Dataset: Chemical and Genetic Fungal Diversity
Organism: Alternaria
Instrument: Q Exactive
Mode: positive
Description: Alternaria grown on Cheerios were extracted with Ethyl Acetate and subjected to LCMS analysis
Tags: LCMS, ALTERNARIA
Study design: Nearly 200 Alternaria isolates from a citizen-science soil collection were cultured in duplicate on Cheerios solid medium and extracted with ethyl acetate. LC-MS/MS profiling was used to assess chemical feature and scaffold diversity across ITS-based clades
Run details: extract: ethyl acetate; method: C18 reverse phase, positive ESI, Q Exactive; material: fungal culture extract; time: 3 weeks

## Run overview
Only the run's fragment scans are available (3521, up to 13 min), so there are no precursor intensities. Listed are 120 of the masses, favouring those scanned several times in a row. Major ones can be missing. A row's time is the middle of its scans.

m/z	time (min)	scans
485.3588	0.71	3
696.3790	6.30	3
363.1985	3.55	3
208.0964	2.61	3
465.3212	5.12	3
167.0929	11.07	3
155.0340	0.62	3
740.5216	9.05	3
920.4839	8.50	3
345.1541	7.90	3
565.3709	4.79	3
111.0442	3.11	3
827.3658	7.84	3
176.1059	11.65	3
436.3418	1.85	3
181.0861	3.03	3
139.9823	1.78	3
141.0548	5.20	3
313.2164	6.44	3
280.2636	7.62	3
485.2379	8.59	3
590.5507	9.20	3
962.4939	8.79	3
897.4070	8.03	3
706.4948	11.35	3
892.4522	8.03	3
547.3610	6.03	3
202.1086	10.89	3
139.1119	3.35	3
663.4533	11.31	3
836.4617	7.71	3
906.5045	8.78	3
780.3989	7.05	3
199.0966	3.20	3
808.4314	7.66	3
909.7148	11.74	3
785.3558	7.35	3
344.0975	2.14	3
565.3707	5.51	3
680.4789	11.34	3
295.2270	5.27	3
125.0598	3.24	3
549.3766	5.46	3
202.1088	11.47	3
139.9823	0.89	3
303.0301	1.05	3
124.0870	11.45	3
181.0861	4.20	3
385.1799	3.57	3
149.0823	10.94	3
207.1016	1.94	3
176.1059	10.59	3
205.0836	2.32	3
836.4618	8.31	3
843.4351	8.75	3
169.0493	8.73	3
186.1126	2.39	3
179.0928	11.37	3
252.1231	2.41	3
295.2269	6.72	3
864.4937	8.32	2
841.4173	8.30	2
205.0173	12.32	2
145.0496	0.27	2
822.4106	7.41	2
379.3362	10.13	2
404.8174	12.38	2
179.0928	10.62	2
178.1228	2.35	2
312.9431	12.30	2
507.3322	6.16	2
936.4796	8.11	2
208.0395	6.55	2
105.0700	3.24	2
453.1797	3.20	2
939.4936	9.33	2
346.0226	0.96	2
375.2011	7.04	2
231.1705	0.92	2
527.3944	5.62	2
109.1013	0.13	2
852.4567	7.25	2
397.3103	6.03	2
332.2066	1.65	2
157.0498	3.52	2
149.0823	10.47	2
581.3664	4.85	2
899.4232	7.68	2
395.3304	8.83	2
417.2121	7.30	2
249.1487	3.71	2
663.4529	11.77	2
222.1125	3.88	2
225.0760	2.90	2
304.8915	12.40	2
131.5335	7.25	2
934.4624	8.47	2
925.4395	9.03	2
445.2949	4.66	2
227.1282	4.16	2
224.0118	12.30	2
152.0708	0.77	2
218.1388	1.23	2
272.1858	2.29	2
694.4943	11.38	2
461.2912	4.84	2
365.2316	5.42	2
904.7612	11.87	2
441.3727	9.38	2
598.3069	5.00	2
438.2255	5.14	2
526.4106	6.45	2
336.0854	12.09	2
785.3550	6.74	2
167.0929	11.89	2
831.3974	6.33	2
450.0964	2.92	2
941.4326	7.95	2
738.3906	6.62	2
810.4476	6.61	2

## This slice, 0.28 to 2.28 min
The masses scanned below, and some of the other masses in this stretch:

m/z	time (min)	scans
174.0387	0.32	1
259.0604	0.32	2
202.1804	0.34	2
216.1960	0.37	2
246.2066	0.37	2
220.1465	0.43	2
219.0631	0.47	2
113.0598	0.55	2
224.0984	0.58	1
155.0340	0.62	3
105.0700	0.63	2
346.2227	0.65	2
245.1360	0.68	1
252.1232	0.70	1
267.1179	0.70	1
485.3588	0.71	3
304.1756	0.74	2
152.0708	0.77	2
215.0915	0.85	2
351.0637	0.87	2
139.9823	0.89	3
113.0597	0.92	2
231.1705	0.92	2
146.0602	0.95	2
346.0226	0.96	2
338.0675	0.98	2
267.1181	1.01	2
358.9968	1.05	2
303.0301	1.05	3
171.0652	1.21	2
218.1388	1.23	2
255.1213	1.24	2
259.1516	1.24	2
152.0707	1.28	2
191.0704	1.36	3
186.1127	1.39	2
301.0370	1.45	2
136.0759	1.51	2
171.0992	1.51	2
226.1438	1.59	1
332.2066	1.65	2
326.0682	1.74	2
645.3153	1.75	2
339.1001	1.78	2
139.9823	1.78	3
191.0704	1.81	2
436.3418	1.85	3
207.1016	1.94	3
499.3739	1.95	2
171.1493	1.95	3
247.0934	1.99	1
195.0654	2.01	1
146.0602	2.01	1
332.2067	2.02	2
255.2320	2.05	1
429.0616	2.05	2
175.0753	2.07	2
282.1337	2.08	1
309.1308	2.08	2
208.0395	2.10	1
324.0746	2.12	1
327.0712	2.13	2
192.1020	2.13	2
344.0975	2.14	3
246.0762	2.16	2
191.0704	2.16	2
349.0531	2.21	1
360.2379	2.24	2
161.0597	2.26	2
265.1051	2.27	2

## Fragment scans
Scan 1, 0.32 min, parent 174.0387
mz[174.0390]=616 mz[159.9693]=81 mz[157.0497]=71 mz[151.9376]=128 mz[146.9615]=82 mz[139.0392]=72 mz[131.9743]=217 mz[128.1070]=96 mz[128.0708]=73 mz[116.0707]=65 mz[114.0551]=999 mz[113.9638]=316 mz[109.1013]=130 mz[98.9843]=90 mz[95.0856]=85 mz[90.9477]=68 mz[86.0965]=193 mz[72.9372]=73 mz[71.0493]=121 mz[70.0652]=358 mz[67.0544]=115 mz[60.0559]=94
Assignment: Best ion formula, uncertain: C5H5N5NaO+. This ion alone may not settle the call. Much of the strong signal is not assigned to this ion.

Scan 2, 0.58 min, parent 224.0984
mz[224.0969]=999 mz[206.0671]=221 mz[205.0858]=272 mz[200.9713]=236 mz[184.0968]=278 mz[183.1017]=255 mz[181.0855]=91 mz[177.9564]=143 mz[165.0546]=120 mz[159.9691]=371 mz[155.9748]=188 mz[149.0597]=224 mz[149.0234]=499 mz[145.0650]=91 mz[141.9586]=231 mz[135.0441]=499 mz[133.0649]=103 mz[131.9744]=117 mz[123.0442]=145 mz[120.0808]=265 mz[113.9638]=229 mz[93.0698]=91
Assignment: Unassigned.

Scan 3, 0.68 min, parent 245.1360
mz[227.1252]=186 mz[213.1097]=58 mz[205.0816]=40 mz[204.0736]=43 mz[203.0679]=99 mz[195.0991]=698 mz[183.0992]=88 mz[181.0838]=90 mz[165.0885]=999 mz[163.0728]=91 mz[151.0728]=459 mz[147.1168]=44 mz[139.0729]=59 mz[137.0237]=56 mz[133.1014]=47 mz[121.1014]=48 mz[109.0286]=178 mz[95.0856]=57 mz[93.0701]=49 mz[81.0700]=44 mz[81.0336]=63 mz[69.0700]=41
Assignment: Best ion formula, uncertain: C8H17N6O3+.
Annotated peaks: m/z 227.1252 C8H15N6O2+ (loss of H2O); m/z 213.1097 C7H13N6O2+ (loss of CH4O); m/z 195.0991 C7H11N6O+; m/z 183.0992 C6H11N6O+ (loss of C2H6O2); m/z 181.0838 C6H9N6O+; m/z 165.0885 C6H9N6+; m/z 163.0728 C6H7N6+

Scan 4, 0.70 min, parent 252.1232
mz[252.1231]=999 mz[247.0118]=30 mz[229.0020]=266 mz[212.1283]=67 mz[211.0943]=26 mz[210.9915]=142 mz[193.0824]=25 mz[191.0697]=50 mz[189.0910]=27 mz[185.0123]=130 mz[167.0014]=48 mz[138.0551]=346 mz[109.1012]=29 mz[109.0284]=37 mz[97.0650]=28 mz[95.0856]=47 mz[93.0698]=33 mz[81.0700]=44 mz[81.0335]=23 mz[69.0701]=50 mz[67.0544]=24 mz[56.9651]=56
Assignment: Best ion formula, uncertain: C13H18NO4+.

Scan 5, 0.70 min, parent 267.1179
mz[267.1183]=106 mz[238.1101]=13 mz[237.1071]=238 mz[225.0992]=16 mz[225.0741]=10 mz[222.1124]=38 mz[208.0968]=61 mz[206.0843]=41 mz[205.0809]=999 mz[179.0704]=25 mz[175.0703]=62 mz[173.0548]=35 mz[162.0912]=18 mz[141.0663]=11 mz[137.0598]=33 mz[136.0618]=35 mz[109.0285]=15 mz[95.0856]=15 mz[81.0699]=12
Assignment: Likely formula C8H16N6O3 ([M+Na]+, ion C8H16N6NaO3+).
Ranked candidates for C8H16N6O3 [M+Na]+: COCN(COC)c1nc(N)nc(NCO)n1: 0.47; COCNc1nc(NCO)nc(NCOC)n1: 0.10; COCNc1nc(N)nc(N(CO)COC)n1: 0.05; other: 0.38
Annotated peaks: m/z 267.1183 C8H16N6NaO3+ precursor; m/z 237.1071 C7H14N6NaO2+ (loss of CH2O); m/z 205.0809 C6H10N6NaO+ (loss of C2H6O2)

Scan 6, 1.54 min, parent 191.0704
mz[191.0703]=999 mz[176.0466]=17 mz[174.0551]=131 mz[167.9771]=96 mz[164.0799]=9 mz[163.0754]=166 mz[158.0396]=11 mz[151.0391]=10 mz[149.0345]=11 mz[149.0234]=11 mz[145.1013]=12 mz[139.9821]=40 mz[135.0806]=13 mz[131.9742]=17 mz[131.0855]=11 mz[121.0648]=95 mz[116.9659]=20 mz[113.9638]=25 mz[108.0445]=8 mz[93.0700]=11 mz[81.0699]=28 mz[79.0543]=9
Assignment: Composition C11H11O3+; not identified further.

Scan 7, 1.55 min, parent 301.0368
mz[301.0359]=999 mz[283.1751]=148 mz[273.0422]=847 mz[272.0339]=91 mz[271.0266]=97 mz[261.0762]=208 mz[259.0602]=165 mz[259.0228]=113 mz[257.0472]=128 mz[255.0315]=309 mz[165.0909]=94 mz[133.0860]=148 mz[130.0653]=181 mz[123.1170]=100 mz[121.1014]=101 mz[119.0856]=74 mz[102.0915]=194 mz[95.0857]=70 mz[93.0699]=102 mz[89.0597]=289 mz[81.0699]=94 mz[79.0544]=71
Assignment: Mass differences fit CO to 273.0422, CH2O to 271.0266, CO2 to 257.0472, CH2O2 to 255.0315. Fragments with one fitting formula: 130.0653 C9H8N+, 119.0856 C9H11+, 95.0857 C7H11+, 93.0699 C7H9+, 89.0597 C4H9O2+, 81.0699 C6H9+, 79.0544 C6H7+.

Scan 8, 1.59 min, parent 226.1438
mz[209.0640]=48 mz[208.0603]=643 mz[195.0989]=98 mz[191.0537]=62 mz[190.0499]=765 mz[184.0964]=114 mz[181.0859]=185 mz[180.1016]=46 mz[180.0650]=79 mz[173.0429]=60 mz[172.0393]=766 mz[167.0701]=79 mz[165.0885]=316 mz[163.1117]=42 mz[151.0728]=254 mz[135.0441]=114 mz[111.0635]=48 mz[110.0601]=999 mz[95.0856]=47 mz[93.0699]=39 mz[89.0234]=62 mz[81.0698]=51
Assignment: Composition C12H20NO3+; not identified further. Much of the strong signal is not assigned to this ion.

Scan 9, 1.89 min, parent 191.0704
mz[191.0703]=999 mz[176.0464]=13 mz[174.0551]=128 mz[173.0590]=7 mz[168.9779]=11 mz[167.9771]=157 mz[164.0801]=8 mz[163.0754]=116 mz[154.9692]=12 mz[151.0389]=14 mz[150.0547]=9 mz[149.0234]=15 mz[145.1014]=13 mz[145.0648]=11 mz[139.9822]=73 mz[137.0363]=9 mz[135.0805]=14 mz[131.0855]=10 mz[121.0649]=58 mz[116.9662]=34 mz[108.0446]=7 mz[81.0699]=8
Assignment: Best ion formula, uncertain: C11H11O3+. This scan alone may not settle the call.

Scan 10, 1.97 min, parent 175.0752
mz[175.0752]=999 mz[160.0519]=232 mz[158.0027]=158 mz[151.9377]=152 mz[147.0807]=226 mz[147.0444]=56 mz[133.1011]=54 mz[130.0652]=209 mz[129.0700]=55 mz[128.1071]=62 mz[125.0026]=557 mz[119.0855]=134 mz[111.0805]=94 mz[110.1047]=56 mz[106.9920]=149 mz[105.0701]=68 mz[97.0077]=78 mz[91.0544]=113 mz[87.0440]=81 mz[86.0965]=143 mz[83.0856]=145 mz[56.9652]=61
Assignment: Mass differences fit CO to 147.0807, C2H4 to 147.0444. Fragments with one fitting formula: 130.0652 C9H8N+, 129.0700 C10H9+, 128.1071 C7H14NO+, 119.0855 C9H11+, 111.0805 C7H11O+, 105.0701 C8H9+, 91.0544 C7H7+, 86.0965 C5H12N+.

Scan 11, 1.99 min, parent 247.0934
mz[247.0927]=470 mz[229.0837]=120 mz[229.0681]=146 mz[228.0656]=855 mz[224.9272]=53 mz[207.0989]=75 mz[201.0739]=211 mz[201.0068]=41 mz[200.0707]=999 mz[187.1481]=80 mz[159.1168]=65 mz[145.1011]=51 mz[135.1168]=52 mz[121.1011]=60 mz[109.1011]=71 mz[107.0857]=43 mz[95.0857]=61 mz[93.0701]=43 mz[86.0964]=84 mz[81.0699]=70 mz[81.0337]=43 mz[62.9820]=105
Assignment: Best ion formula, uncertain: C12H16NaO4+. This scan alone may not settle the call. Much of the strong signal is not assigned to this ion.

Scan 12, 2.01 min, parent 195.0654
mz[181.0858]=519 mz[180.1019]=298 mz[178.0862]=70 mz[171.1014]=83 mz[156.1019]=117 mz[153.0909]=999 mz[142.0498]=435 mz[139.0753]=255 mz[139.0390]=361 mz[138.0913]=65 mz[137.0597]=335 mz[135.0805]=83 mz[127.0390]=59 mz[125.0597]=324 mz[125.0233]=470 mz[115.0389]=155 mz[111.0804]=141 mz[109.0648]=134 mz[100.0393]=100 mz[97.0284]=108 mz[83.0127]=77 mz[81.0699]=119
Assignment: Likely formula C10H10O4 ([M+H]+, ion C10H11O4+).
Annotated peaks: m/z 139.0753 C8H11O2+ (loss of C2O2); m/z 139.0390 C7H7O3+ (loss of C3H4O); m/z 137.0597 C8H9O2+ (loss of C2H2O2); m/z 127.0390 C6H7O3+ (loss of C4H4O); m/z 125.0597 C7H9O2+ (loss of C3H2O2); m/z 125.0233 C6H5O3+ (loss of C4H6O); m/z 115.0389 C5H7O3+ (loss of C5H4O); m/z 111.0804 C7H11O+ (loss of C3O3); m/z 109.0648 C7H9O+ (loss of C3H2O3); m/z 97.0284 C5H5O2+ (loss of C5H6O2); m/z 83.0127 C4H3O2+; m/z 81.0699 C6H9+

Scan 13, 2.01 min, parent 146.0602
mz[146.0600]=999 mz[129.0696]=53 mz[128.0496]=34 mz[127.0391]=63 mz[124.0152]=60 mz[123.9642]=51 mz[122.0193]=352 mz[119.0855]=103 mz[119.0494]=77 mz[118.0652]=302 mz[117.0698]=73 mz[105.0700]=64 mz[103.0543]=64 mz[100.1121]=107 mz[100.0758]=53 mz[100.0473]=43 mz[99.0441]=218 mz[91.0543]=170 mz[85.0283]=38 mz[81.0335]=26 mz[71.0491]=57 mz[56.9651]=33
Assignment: Best ion formula, uncertain: C9H8NO+.

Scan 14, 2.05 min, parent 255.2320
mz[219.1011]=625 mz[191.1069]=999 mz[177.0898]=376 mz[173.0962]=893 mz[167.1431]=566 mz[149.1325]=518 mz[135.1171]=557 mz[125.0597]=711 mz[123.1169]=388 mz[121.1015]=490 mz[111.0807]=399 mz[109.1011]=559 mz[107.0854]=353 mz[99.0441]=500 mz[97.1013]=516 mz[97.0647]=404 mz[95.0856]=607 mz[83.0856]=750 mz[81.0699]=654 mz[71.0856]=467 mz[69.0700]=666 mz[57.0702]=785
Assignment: Composition C16H31O2+; not identified further.
Annotated peaks: m/z 167.1431 C11H19O+ (loss of C5H12O); m/z 135.1171 C10H15+; m/z 123.1169 C9H15+; m/z 121.1015 C9H13+; m/z 111.0807 C7H11O+; m/z 109.1011 C8H13+; m/z 107.0854 C8H11+; m/z 99.0441 C5H7O2+; m/z 97.1013 C7H13+; m/z 97.0647 C6H9O+; m/z 95.0856 C7H11+; m/z 83.0856 C6H11+; m/z 81.0699 C6H9+; m/z 71.0856 C5H11+; m/z 69.0700 C5H9+; m/z 57.0702 C4H9+

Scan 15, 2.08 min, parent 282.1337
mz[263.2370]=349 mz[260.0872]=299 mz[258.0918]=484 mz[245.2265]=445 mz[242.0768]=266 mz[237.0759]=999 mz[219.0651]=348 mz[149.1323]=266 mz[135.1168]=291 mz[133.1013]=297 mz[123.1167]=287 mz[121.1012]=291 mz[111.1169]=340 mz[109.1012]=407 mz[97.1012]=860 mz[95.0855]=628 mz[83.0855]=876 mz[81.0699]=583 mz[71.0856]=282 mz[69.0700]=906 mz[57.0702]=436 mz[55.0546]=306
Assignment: Likely formula C14H16O5 ([M+NH4]+, ion C14H20NO5+).
Ranked candidates for C14H16O5 [M+NH4]+: ethyl 4,6-dimethoxy-3-methyl-1-benzofuran-2-carboxylate, CCOC(=O)c1oc2cc(OC)cc(OC)c2c1C: 0.12; CCOC(=O)c1c(C)oc2cc(OCC)c(O)cc12: 0.08; ethyl 5,6-dimethoxy-2-methyl-1-benzofuran-3-carboxylate, CCOC(=O)c1c(C)oc2cc(OC)c(OC)cc12: 0.08; other: 0.72
Annotated peaks: m/z 237.0759 C12H13O5+ (loss of C2H7N); m/z 219.0651 C12H11O4+; m/z 149.1323 C11H17+; m/z 135.1168 C10H15+; m/z 133.1013 C10H13+; m/z 123.1167 C9H15+; m/z 121.1012 C9H13+; m/z 111.1169 C8H15+; m/z 109.1012 C8H13+; m/z 97.1012 C7H13+; m/z 95.0855 C7H11+; m/z 83.0855 C6H11+; m/z 81.0699 C6H9+; m/z 71.0856 C5H11+; m/z 69.0700 C5H9+; m/z 57.0702 C4H9+; m/z 55.0546 C4H7+

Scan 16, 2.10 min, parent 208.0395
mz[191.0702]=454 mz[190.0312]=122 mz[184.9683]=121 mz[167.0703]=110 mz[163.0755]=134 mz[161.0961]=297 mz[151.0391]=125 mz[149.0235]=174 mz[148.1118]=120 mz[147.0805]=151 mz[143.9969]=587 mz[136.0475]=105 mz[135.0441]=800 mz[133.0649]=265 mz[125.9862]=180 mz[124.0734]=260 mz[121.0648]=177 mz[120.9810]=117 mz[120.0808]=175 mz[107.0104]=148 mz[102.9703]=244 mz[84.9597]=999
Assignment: Likely inorganic or metal-containing ion. This scan alone may not settle the call.

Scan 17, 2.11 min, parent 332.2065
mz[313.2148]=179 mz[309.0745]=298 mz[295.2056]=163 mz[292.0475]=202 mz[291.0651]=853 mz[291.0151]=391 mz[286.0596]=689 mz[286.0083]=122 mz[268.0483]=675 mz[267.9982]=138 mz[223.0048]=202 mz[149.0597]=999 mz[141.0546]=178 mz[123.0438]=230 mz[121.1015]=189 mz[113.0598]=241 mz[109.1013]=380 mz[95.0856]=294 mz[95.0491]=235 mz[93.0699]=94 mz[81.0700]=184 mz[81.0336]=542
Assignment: Best ion formula, uncertain: C16H30NO6+. This scan alone may not settle the call.

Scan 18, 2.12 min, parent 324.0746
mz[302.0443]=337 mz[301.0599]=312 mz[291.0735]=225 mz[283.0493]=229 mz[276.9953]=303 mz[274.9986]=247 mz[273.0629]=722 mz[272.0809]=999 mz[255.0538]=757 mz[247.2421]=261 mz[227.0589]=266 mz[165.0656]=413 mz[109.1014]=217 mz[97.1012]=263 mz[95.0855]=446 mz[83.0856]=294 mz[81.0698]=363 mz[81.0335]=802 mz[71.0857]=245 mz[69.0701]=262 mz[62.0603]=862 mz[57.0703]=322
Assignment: Ranked ion formulas (unconfirmed): C11H18NO8S+ 0.27. Fragments with one fitting formula: 109.1014 C8H13+, 97.1012 C7H13+, 95.0855 C7H11+, 83.0856 C6H11+, 81.0698 C6H9+, 81.0335 C5H5O+, 71.0857 C5H11+, 69.0701 C5H9+, 62.0603 C2H8NO+, 57.0703 C4H9+.

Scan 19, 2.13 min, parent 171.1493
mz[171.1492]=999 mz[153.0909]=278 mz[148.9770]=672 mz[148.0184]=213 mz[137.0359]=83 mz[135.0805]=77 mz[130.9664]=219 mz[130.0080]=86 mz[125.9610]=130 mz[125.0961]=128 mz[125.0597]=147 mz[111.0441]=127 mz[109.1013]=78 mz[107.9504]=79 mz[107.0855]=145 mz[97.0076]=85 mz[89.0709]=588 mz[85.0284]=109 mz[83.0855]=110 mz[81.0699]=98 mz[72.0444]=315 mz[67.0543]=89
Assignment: Best ion formula, uncertain: C9H19N2O+.

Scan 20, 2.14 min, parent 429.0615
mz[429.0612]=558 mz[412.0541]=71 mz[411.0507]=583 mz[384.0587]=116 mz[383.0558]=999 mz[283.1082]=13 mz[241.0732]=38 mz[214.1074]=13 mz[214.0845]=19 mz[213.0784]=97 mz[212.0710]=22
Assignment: Ranked ion formulas (unconfirmed): C18H19Cl2N2O6+ 0.73. Top candidate: [M+H]+ of C18H18Cl2N2O6. Assuming C18H19Cl2N2O6+: assigned ions: 411.0507 C18H17Cl2N2O5+, 383.0558 C17H17Cl2N2O4+, 213.0784 C10H14ClN2O+. Mass differences fit H2O to 411.0507, CH2O2 to 383.0558.

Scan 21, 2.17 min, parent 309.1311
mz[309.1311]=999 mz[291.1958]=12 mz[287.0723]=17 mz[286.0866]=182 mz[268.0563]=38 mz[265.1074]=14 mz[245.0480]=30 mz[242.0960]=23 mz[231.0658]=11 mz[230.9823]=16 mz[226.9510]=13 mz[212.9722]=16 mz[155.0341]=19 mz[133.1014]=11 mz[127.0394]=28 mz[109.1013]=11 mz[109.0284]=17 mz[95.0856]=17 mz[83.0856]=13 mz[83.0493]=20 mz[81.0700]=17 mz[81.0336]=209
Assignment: Composition C14H22NaO6+; not identified further. This scan alone may not settle the call.

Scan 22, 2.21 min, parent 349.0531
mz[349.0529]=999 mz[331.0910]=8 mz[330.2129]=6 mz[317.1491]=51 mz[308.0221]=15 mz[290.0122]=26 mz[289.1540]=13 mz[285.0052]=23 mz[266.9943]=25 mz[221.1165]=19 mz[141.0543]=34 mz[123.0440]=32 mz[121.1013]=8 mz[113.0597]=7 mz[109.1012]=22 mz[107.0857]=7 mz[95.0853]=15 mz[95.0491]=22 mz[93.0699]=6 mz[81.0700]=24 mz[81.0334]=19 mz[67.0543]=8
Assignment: Best ion formula, uncertain: C14H14NaO9+. This ion alone may not settle the call.

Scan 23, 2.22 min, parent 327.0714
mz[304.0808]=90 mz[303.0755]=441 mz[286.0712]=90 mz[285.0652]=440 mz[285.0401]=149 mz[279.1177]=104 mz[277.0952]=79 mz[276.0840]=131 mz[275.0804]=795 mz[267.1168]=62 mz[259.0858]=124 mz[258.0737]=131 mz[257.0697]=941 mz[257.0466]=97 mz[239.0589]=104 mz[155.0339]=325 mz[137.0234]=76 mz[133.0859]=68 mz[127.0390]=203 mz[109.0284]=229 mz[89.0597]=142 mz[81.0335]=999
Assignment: Best ion formula, uncertain: C14H15O9+. This ion alone may not settle the call. Much of the strong signal is not assigned to this ion.

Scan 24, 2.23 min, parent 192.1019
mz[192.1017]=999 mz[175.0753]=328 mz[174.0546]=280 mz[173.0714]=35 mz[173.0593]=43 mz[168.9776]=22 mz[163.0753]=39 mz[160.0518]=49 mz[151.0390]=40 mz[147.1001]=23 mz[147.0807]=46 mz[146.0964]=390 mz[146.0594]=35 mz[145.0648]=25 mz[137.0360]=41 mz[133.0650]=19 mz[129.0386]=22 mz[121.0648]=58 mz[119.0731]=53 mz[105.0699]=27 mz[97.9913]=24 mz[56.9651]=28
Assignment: Composition C11H14NO2+; not identified further. This scan alone may not settle the call.
Annotated peaks: m/z 192.1017 C11H14NO2+ precursor; m/z 175.0753 C11H11O2+ (loss of NH3); m/z 163.0753 C10H11O2+ (loss of CH3N); m/z 160.0518 C10H8O2+•; m/z 147.0807 C10H11O+ (loss of CH3NO); m/z 146.0964 C10H12N+ (loss of CH2O2); m/z 146.0594 C9H8NO+ (loss of C2H6O); m/z 145.0648 C10H9O+ (loss of CH5NO); m/z 133.0650 C9H9O+ (loss of C2H5NO); m/z 121.0648 C8H9O+ (loss of C3H5NO); m/z 119.0731 C8H9N+•; m/z 105.0699 C8H9+ (loss of C3H5NO2)

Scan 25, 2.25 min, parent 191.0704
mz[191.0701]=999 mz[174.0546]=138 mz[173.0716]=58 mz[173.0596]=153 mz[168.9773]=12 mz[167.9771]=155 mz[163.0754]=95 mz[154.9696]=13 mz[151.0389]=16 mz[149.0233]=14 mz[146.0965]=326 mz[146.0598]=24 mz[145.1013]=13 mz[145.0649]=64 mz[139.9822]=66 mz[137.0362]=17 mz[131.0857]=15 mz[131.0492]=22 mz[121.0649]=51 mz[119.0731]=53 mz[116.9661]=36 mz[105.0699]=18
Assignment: Composition C11H11O3+; not identified further.

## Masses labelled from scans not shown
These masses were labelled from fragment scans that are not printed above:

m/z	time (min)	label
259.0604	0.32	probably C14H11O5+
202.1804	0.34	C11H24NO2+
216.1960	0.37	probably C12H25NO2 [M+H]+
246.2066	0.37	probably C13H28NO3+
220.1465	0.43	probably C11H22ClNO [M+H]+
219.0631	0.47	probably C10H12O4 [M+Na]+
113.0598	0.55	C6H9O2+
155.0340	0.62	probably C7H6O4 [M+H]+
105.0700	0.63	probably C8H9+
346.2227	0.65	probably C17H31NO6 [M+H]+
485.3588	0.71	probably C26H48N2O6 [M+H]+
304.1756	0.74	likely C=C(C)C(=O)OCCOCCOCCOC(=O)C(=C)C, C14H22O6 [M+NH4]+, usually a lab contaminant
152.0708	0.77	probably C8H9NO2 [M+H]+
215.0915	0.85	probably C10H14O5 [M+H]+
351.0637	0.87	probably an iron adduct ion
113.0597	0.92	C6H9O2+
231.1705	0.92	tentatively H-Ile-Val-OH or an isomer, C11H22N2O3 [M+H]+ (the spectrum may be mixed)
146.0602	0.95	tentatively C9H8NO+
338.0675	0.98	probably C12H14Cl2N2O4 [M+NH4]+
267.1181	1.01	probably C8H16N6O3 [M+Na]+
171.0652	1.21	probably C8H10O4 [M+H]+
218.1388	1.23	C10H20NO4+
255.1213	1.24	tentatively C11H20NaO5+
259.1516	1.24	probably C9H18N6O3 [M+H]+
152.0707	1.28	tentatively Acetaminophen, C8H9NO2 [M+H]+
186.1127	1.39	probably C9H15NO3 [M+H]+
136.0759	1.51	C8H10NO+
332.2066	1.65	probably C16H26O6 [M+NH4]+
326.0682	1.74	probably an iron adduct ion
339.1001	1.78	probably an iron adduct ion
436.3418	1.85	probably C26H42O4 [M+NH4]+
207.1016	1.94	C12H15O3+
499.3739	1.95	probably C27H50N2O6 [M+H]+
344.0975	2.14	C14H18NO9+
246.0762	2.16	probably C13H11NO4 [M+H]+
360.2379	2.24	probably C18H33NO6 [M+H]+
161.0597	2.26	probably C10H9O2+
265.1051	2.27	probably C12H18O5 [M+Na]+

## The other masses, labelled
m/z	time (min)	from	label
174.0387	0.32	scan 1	tentatively C5H5N5NaO+ (the spectrum may be mixed)
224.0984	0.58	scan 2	not assigned
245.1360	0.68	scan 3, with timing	probably [M+H]+ of the molecule that gives 267.1179 (C8H16N6O3)
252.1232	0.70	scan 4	tentatively C13H18NO4+
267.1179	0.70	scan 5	probably C8H16N6O3 [M+Na]+
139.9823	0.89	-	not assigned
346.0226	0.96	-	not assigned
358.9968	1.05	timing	probably [M+K]+ of the molecule that gives 338.0675 (C12H14Cl2N2O4)
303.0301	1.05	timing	probably [M+H-H2O]+ of the molecule that gives 338.0675 (C12H14Cl2N2O4)
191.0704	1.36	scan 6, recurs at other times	probably C11H11O3+ (perhaps background, or a peak's tail)
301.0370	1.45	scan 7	not assigned
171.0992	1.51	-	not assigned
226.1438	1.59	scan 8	probably C12H20NO3+ (the spectrum may be mixed)
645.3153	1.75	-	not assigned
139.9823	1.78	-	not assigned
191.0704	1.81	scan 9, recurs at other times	tentatively C11H11O3+ (perhaps background, or a peak's tail)
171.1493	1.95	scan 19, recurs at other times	tentatively C9H19N2O+ (perhaps background, or a peak's tail)
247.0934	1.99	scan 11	tentatively C12H16NaO4+ (the spectrum may be mixed)
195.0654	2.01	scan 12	probably C10H10O4 [M+H]+
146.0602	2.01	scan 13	tentatively C9H8NO+
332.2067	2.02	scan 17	tentatively C16H30NO6+
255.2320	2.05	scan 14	C16H31O2+
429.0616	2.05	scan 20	not assigned
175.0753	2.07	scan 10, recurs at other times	not assigned (perhaps background, or a peak's tail)
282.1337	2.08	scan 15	probably C14H16O5 [M+NH4]+
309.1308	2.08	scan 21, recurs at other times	probably C14H22NaO6+ (perhaps background, or a peak's tail)
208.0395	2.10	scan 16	probably an inorganic or metal-containing ion
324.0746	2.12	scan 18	not assigned
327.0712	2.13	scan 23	tentatively C14H15O9+ (the spectrum may be mixed)
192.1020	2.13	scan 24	probably C11H14NO2+
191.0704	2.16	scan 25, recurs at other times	probably C11H11O3+ (perhaps background, or a peak's tail)
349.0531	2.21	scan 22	tentatively C14H14NaO9+

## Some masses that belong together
- At 0.70 min, 2 masses probably come from one molecule, C8H16N6O3: 267.1179 [M+Na]+ and 245.1360 [M+H]+.
- At 0.98 min, 3 masses probably come from one molecule, C12H14Cl2N2O4: 338.0675 [M+NH4]+, 358.9968 [M+K]+ and 303.0301 [M+H-H2O]+.